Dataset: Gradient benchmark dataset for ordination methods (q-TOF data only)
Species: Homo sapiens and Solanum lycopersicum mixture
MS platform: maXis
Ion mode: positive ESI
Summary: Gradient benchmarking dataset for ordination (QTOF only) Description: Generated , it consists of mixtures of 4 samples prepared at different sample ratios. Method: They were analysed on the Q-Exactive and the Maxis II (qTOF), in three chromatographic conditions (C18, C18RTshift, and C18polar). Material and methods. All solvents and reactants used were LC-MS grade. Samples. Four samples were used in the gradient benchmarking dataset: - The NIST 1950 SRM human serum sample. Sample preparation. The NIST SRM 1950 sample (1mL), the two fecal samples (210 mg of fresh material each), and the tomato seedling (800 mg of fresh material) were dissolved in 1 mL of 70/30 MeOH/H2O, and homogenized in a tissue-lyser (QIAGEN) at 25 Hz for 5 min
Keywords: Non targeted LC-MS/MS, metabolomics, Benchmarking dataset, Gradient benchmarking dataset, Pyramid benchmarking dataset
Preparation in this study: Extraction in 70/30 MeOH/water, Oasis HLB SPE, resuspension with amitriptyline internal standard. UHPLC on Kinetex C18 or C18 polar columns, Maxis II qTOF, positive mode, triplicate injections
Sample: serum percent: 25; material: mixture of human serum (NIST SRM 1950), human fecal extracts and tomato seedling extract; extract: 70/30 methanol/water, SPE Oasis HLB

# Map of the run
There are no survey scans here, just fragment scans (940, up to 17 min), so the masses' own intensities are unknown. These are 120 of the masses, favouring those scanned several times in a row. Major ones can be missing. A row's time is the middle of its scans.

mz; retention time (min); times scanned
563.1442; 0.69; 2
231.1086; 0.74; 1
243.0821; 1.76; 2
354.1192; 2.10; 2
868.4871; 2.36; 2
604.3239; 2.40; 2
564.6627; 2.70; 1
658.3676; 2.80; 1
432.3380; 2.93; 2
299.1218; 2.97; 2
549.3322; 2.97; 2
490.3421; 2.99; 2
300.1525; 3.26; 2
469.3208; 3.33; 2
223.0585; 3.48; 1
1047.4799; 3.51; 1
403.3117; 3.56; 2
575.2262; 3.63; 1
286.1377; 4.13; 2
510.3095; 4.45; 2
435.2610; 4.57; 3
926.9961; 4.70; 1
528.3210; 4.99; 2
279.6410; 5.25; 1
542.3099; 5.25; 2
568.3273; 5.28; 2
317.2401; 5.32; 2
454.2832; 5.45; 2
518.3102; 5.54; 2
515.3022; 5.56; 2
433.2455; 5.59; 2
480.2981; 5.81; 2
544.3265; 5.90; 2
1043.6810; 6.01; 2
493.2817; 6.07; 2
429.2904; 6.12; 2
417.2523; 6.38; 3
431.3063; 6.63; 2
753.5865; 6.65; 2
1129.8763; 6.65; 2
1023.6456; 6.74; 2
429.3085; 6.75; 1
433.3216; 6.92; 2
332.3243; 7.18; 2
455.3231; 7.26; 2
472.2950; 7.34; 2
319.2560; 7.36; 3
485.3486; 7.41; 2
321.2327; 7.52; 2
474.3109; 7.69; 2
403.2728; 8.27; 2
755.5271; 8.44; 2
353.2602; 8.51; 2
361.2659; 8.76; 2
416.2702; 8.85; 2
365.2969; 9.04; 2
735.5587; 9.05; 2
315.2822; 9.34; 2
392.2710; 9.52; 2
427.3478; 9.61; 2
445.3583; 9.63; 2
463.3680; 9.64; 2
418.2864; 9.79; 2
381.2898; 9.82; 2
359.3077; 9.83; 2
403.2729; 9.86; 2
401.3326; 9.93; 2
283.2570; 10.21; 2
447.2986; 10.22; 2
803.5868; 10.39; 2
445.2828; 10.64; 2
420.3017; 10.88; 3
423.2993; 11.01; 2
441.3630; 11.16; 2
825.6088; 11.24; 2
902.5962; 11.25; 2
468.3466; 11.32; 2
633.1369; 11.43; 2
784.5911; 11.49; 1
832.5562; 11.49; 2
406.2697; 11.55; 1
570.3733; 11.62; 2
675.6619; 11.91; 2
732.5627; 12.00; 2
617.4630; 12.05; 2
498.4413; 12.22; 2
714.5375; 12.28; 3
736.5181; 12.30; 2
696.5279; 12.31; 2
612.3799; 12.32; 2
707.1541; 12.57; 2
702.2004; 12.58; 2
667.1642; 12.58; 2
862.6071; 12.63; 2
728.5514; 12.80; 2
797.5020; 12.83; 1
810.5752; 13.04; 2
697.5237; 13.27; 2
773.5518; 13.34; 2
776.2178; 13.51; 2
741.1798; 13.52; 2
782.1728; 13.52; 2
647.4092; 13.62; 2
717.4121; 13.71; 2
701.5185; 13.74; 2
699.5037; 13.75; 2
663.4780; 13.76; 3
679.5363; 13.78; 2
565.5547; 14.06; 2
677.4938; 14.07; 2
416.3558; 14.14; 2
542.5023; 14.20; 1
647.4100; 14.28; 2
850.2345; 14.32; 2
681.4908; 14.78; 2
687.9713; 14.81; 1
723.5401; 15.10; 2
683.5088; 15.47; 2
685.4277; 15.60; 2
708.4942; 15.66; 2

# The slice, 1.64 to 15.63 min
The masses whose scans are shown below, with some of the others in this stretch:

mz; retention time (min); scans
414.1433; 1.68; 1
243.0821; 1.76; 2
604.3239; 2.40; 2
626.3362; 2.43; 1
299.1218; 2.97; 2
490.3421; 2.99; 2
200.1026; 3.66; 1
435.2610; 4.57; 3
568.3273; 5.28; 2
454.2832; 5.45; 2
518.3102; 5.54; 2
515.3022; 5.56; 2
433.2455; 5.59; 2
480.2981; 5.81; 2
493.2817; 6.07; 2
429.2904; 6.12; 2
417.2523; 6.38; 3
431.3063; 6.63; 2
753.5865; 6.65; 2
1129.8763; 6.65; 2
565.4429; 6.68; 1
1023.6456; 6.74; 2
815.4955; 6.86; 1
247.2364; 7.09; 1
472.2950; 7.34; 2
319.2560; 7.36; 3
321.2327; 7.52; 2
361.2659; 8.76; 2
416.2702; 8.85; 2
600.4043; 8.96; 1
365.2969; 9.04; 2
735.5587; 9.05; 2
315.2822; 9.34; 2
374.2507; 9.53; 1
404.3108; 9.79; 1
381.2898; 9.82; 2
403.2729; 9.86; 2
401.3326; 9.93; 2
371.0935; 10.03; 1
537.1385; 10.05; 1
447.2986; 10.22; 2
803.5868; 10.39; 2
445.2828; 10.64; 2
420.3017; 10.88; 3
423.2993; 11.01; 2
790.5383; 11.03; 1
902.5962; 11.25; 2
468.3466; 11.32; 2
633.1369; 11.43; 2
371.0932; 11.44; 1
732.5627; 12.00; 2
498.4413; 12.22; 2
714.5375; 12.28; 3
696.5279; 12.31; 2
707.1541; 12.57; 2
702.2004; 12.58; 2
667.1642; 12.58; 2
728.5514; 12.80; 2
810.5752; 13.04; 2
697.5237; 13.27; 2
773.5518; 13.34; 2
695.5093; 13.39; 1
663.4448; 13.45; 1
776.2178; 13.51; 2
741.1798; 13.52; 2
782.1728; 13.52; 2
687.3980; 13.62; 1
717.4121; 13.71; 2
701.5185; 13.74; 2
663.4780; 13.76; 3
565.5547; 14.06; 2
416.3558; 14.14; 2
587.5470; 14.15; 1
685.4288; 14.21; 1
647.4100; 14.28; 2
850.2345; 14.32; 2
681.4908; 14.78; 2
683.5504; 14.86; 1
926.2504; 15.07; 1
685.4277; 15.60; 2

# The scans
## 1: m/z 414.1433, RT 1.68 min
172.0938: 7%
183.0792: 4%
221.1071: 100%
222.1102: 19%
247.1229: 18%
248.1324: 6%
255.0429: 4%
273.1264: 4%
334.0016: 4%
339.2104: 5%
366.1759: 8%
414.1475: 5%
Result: Ion C21H24N3O4S+, likely [M+H]+ of C21H23N3O4S; structure open. (p = 0.91).
Peaks:
  m/z 221.1071 C15H13N2+
  m/z 247.1229 C17H15N2+
  m/z 414.1475 C21H24N3O4S+ precursor
Candidates for C21H23N3O4S [M+H]+, with the chance of each:
  O=C(O)COCCN1CCN(C2=Nc3ccccc3S(=O)c3ccccc32)CC1 (in silico), p=0.20
  none of these, p=0.80

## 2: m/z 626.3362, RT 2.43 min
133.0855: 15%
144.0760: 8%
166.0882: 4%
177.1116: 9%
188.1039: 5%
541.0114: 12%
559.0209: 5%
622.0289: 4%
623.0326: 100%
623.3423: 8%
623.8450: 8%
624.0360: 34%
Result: Best ion formula, uncertain: C31H44N7O7+.

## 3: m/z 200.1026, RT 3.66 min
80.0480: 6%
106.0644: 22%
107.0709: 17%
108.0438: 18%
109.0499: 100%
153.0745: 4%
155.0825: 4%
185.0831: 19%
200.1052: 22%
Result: Best ion formula, uncertain: C8H14N3O3+. A better scan would help confirm this. (p = 0.61).
Peaks:
  m/z 80.0480 C5H6N+
  m/z 106.0644 C7H8N+ (loss of CH6N2O3)
  m/z 107.0709 C4H11O3+ (loss of C4H3N3)
  m/z 108.0438 C6H6NO+ (loss of C2H8N2O2)
  m/z 155.0825 C7H11N2O2+ (loss of CH3NO)
  m/z 200.1052 C8H14N3O3+ precursor

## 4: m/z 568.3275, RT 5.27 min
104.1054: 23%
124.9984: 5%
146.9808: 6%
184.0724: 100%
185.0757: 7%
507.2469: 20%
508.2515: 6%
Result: Tentatively the lipid PC 18:1;O2 (C26H50NO10P, [M+H]+). A better scan would help confirm this. (p = 0.77).
Peaks:
  m/z 104.1054 C5H14NO+
  m/z 124.9984 C2H6O4P+
  m/z 184.0724 C5H15NO4P+

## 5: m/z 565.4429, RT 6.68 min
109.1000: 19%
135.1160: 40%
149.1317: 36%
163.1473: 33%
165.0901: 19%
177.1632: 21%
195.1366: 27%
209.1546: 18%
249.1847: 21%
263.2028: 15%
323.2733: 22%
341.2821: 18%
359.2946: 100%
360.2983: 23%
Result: Best ion formula, uncertain: C34H61O6+. (p = 0.67).
Peaks:
  m/z 109.1000 C8H13+
  m/z 135.1160 C10H15+
  m/z 149.1317 C11H17+
  m/z 163.1473 C12H19+
  m/z 165.0901 C10H13O2+
  m/z 177.1632 C13H21+
  m/z 195.1366 C12H19O2+
  m/z 209.1546 C13H21O2+
  m/z 249.1847 C16H25O2+
  m/z 263.2028 C17H27O2+
  m/z 359.2946 C24H39O2+

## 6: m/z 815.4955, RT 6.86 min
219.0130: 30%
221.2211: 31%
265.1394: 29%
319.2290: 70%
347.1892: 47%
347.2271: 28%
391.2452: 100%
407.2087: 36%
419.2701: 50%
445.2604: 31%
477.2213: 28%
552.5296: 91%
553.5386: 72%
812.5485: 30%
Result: [M+Na]+ of C44H72O12; best candidate, uncertain: CCC(C(=O)O)C1CCC(C)C(C(C)C(O)C(C)C(=O)C(CC)C2OC3(C=CC(OC(C)=O)C4(CCC(C)(C5CCC(O)(CC)C(C)O5)O4)O3)C(C)CC2C)O1. (p = 0.50).
Peaks:
  m/z 265.1394 C13H22NaO4+
  m/z 319.2290 C20H31O3+
  m/z 347.1892 C20H27O5+
  m/z 407.2087 C22H31O7+
  m/z 553.5386 C39H69O+
Candidates for C44H72O12 [M+Na]+, with the chance of each:
  CCC(C(=O)O)C1CCC(C)C(C(C)C(O)C(C)C(=O)C(CC)C2OC3(C=CC(OC(C)=O)C4(CCC(C)(C5CCC(O)(CC)C(C)O5)O4)O3)C(C)CC2C)O1, p=0.50
  none of these, p=0.50

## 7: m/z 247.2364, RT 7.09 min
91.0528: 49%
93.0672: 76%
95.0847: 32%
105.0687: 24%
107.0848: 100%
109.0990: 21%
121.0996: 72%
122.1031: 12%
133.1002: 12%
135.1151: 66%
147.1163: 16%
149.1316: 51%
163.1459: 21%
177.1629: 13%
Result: Best ion formula, uncertain: C16H32Na+. (p = 0.82)

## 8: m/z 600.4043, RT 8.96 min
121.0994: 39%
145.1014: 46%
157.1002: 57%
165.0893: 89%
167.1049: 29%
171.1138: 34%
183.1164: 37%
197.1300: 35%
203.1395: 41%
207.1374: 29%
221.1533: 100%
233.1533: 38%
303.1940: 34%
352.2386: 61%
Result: Tentatively the lipid LPC 24:4 (C32H58NO7P, [M+H]+). A better scan would help confirm this. (p = 0.65).
Peaks:
  m/z 121.0994 C9H13+
  m/z 145.1014 C11H13+
  m/z 157.1002 C12H13+
  m/z 165.0893 C10H13O2+
  m/z 167.1049 C10H15O2+
  m/z 197.1300 C8H22O3P+
  m/z 207.1374 C13H19O2+
  m/z 221.1533 C14H21O2+
  m/z 233.1533 C15H21O2+
  m/z 303.1940 C19H27O3+

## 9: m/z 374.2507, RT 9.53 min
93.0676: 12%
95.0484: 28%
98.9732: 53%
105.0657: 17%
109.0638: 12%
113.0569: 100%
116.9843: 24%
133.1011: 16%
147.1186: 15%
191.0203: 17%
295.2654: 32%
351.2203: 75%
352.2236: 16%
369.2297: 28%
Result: Best ion formula, uncertain: C19H36NO6+. A better scan would help confirm this. Some main peaks are unassigned, so the spectrum may be mixed.

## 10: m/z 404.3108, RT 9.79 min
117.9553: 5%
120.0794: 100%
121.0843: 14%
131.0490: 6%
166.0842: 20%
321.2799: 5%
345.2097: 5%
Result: [M+H]+ of C25H41NO3; probably Phe-C16:0, CCCCCCCCCCCCCCCC(=O)NC(Cc1ccccc1)C(=O)O or a near isomer. (p = 0.79).
Peaks:
  m/z 120.0794 C8H10N+
  m/z 131.0490 C9H7O+
  m/z 166.0842 C9H12NO2+
  m/z 321.2799 C21H37O2+ (loss of C4H5NO)

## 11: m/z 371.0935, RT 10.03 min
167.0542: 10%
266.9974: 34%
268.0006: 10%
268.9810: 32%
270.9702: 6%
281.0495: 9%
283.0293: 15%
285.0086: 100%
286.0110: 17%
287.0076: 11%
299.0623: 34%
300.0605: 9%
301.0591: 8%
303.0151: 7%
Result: Reads as siloxane background ion. (p = 0.95)

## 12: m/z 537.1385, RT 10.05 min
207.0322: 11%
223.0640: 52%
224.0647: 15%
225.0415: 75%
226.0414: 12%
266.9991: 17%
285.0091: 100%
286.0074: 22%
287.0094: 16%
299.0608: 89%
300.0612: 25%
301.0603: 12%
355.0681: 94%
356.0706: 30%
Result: Reads as siloxane background ion. (p = 0.95)

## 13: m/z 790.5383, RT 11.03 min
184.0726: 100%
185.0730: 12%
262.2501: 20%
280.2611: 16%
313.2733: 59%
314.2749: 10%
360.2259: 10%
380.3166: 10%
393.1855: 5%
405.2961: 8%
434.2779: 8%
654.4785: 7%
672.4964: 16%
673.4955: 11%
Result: Ion C45H77NO8P+, likely [M]+ of C45H77NO8P; structure open. (p = 0.73).
Peaks:
  m/z 184.0726 C5H15NO4P+
  m/z 262.2501 C18H32N+
  m/z 280.2611 C18H34NO+
  m/z 313.2733 C19H37O3+
  m/z 360.2259 C18H35NO4P+
  m/z 380.3166 C23H42NO3+

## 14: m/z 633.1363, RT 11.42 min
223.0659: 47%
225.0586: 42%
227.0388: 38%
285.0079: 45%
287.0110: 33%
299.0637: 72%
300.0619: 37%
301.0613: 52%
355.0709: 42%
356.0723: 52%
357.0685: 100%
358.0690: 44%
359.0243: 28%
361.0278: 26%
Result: The ion is C27H30NaO16+. This ion alone may not settle the call. (p = 0.96).
Peaks:
  m/z 225.0586 C7H13O8+
  m/z 227.0388 C6H11O9+
  m/z 299.0637 C9H15O11+
  m/z 357.0685 C11H17O13+

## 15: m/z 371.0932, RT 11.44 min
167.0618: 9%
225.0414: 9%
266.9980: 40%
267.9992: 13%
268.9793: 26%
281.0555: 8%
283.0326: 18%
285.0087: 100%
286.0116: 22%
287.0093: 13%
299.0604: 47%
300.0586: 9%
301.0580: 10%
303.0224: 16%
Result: Reads as siloxane background ion. (p = 0.95)

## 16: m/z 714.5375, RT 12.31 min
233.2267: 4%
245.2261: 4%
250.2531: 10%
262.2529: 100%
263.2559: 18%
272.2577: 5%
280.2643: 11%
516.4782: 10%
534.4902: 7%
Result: Best ion formula, uncertain: C36H76NO12+. This spectrum alone may not be enough to confirm it. (p = 0.59).
Peaks:
  m/z 233.2267 C17H29+
  m/z 245.2261 C18H29+
  m/z 250.2531 C17H32N+
  m/z 262.2529 C18H32N+
  m/z 272.2577 C16H34NO2+
  m/z 280.2643 C18H34NO+
  m/z 516.4782 C34H62NO2+
  m/z 534.4902 C34H64NO3+

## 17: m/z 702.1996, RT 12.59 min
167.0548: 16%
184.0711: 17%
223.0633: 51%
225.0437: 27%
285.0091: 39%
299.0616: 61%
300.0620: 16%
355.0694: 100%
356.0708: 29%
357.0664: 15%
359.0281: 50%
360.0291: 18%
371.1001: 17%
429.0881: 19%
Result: Reads as siloxane background ion. (p = 0.95)

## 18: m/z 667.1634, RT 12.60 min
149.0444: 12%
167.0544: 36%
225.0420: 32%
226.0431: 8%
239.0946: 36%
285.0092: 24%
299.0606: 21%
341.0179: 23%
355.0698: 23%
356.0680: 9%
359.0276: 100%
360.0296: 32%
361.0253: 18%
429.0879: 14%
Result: Reads as siloxane background ion. (p = 0.95)

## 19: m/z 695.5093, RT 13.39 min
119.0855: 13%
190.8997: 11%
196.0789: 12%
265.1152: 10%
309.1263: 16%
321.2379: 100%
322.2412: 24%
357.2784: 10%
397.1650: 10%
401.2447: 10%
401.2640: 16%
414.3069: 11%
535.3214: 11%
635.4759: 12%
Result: Best ion formula, uncertain: C40H71O9+. This ion alone may not settle the call.

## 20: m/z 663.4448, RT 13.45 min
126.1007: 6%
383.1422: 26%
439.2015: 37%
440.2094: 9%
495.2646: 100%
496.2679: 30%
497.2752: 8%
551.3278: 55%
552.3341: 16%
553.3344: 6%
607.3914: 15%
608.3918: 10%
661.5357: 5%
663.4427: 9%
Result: [M+H]+ of C42H63O4P, probably Tris(2,4-di-tert-butylphenyl)phosphate, CC(C)(C)c1ccc(OP(=O)(Oc2ccc(C(C)(C)C)cc2C(C)(C)C)Oc2ccc(C(C)(C)C)cc2C(C)(C)C)c(C(C)(C)C)c1. (p = 0.83). Class: Organic phosphoric acids and derivatives.
Peaks:
  m/z 383.1422 C22H24O4P+
  m/z 439.2015 C26H32O4P+
  m/z 495.2646 C30H40O4P+
  m/z 497.2752 C30H42O4P+
  m/z 551.3278 C34H48O4P+
  m/z 607.3914 C38H56O4P+ (loss of C4H8)
Candidates for C42H63O4P [M+H]+, with the chance of each:
  Tris(2,4-di-tert-butylphenyl)phosphate, CC(C)(C)c1ccc(OP(=O)(Oc2ccc(C(C)(C)C)cc2C(C)(C)C)Oc2ccc(C(C)(C)C)cc2C(C)(C)C)c(C(C)(C)C)c1, p=0.83
  none of these, p=0.17

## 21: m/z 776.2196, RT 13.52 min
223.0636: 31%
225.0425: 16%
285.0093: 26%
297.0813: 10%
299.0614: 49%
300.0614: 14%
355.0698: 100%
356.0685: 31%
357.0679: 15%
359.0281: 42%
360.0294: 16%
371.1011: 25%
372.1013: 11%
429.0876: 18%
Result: Reads as siloxane background ion. (p = 0.95)

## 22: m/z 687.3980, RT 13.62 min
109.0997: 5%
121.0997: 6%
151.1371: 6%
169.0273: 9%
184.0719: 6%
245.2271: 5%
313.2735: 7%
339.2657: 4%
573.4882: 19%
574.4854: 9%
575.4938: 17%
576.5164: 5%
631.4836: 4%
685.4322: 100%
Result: Best ion formula, uncertain: C44H56NaO5+. This ion alone may not settle the call.

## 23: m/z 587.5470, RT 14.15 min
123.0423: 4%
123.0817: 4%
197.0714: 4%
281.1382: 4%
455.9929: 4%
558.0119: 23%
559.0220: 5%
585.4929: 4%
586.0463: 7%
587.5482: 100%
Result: The ion is C36H72N2NaO2+. This ion alone may not settle the call.

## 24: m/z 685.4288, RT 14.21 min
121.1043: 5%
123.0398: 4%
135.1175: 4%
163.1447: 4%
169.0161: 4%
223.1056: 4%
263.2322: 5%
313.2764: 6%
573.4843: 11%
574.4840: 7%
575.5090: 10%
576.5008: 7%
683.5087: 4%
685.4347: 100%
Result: Best ion formula, uncertain: C42H63NaO4P+. This ion alone may not settle the call.

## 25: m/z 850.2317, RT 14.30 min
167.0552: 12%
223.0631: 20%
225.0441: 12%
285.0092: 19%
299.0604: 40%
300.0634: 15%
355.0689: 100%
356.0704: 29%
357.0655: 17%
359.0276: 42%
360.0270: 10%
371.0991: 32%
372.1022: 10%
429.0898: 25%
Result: Reads as siloxane background ion. (p = 0.95)

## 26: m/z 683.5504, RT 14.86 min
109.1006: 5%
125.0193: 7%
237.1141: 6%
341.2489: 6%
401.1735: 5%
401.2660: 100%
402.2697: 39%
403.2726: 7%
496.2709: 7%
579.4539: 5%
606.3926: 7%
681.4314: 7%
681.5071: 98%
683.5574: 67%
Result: Best ion formula, uncertain: C44H73O5+. What was isolated is the M+2 isotope of that ion.

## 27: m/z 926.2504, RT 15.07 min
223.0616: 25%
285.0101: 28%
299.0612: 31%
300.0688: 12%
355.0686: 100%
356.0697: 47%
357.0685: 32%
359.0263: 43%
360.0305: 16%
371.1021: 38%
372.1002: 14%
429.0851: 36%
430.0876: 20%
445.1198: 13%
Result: Reads as siloxane background ion. (p = 0.95)

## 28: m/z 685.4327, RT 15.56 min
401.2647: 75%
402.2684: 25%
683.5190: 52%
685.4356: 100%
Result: Best ion formula, uncertain: C42H63NaO4P+. This ion alone may not settle the call.

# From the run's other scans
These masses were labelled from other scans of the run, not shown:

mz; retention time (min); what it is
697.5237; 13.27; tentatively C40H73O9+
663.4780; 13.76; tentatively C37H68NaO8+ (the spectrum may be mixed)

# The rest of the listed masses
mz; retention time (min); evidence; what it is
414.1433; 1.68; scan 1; probably C21H23N3O4S [M+H]+
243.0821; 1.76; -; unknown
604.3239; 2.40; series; likely a PEG-type polymer or detergent, in a series with steps of C2H4O
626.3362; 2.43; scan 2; tentatively C31H44N7O7+
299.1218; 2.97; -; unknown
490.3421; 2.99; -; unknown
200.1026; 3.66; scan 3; tentatively C8H14N3O3+
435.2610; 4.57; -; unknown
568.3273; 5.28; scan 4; tentatively PC 18:1;O2, C26H50NO10P [M+H]+
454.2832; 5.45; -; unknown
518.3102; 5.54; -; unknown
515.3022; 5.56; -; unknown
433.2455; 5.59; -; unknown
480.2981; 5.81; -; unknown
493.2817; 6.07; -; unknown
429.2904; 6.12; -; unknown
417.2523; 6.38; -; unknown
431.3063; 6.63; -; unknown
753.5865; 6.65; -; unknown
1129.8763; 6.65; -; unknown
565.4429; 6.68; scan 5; tentatively C34H61O6+
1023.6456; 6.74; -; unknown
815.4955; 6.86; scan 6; tentatively CCC(C(=O)O)C1CCC(C)C(C(C)C(O)C(C)C(=O)C(CC)C2OC3(C=CC(OC(C)=O)C4(CCC(C)(C5CCC(O)(CC)C(C)O5)O4)O3)C(C)CC2C)O1, C44H72O12 [M+Na]+
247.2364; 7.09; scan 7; tentatively C16H32Na+
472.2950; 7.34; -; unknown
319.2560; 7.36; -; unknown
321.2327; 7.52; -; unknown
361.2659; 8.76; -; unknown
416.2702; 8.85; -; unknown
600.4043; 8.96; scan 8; tentatively LPC 24:4, C32H58NO7P [M+H]+
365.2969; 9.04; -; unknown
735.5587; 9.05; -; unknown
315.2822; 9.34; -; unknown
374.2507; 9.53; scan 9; tentatively C19H36NO6+ (the spectrum may be mixed)
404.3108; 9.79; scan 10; likely Phe-C16:0 or an isomer, C25H41NO3 [M+H]+
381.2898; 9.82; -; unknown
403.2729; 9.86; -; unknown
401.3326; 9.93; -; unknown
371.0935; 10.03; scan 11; probably a siloxane background ion
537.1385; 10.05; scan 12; probably a siloxane background ion
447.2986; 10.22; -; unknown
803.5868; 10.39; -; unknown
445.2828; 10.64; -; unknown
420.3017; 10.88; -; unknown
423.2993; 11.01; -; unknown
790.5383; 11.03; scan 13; probably C45H77NO8P [M]+
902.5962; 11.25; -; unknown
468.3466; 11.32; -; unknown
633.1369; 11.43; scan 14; probably C27H30NaO16+
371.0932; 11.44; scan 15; probably a siloxane background ion
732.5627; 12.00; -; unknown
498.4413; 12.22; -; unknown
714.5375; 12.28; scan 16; tentatively C36H76NO12+
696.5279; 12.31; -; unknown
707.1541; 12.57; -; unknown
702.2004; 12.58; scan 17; probably a siloxane background ion
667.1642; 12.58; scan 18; probably a siloxane background ion
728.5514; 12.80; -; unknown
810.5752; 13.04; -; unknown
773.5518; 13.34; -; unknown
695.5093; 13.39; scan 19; tentatively C40H71O9+
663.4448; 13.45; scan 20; likely Tris(2,4-di-tert-butylphenyl)phosphate, C42H63O4P [M+H]+, usually a lab contaminant
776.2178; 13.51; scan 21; probably a siloxane background ion
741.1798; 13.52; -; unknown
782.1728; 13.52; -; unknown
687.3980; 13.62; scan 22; tentatively C44H56NaO5+
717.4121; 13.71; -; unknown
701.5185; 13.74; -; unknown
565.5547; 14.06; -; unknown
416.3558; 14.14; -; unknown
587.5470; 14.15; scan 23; probably C36H72N2NaO2+
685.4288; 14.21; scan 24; tentatively C42H63NaO4P+
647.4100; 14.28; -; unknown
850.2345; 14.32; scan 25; probably a siloxane background ion
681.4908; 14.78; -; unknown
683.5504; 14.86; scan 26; perhaps an isotope peak of C44H73O5+
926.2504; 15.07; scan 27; probably a siloxane background ion
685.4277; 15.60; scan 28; tentatively C42H63NaO4P+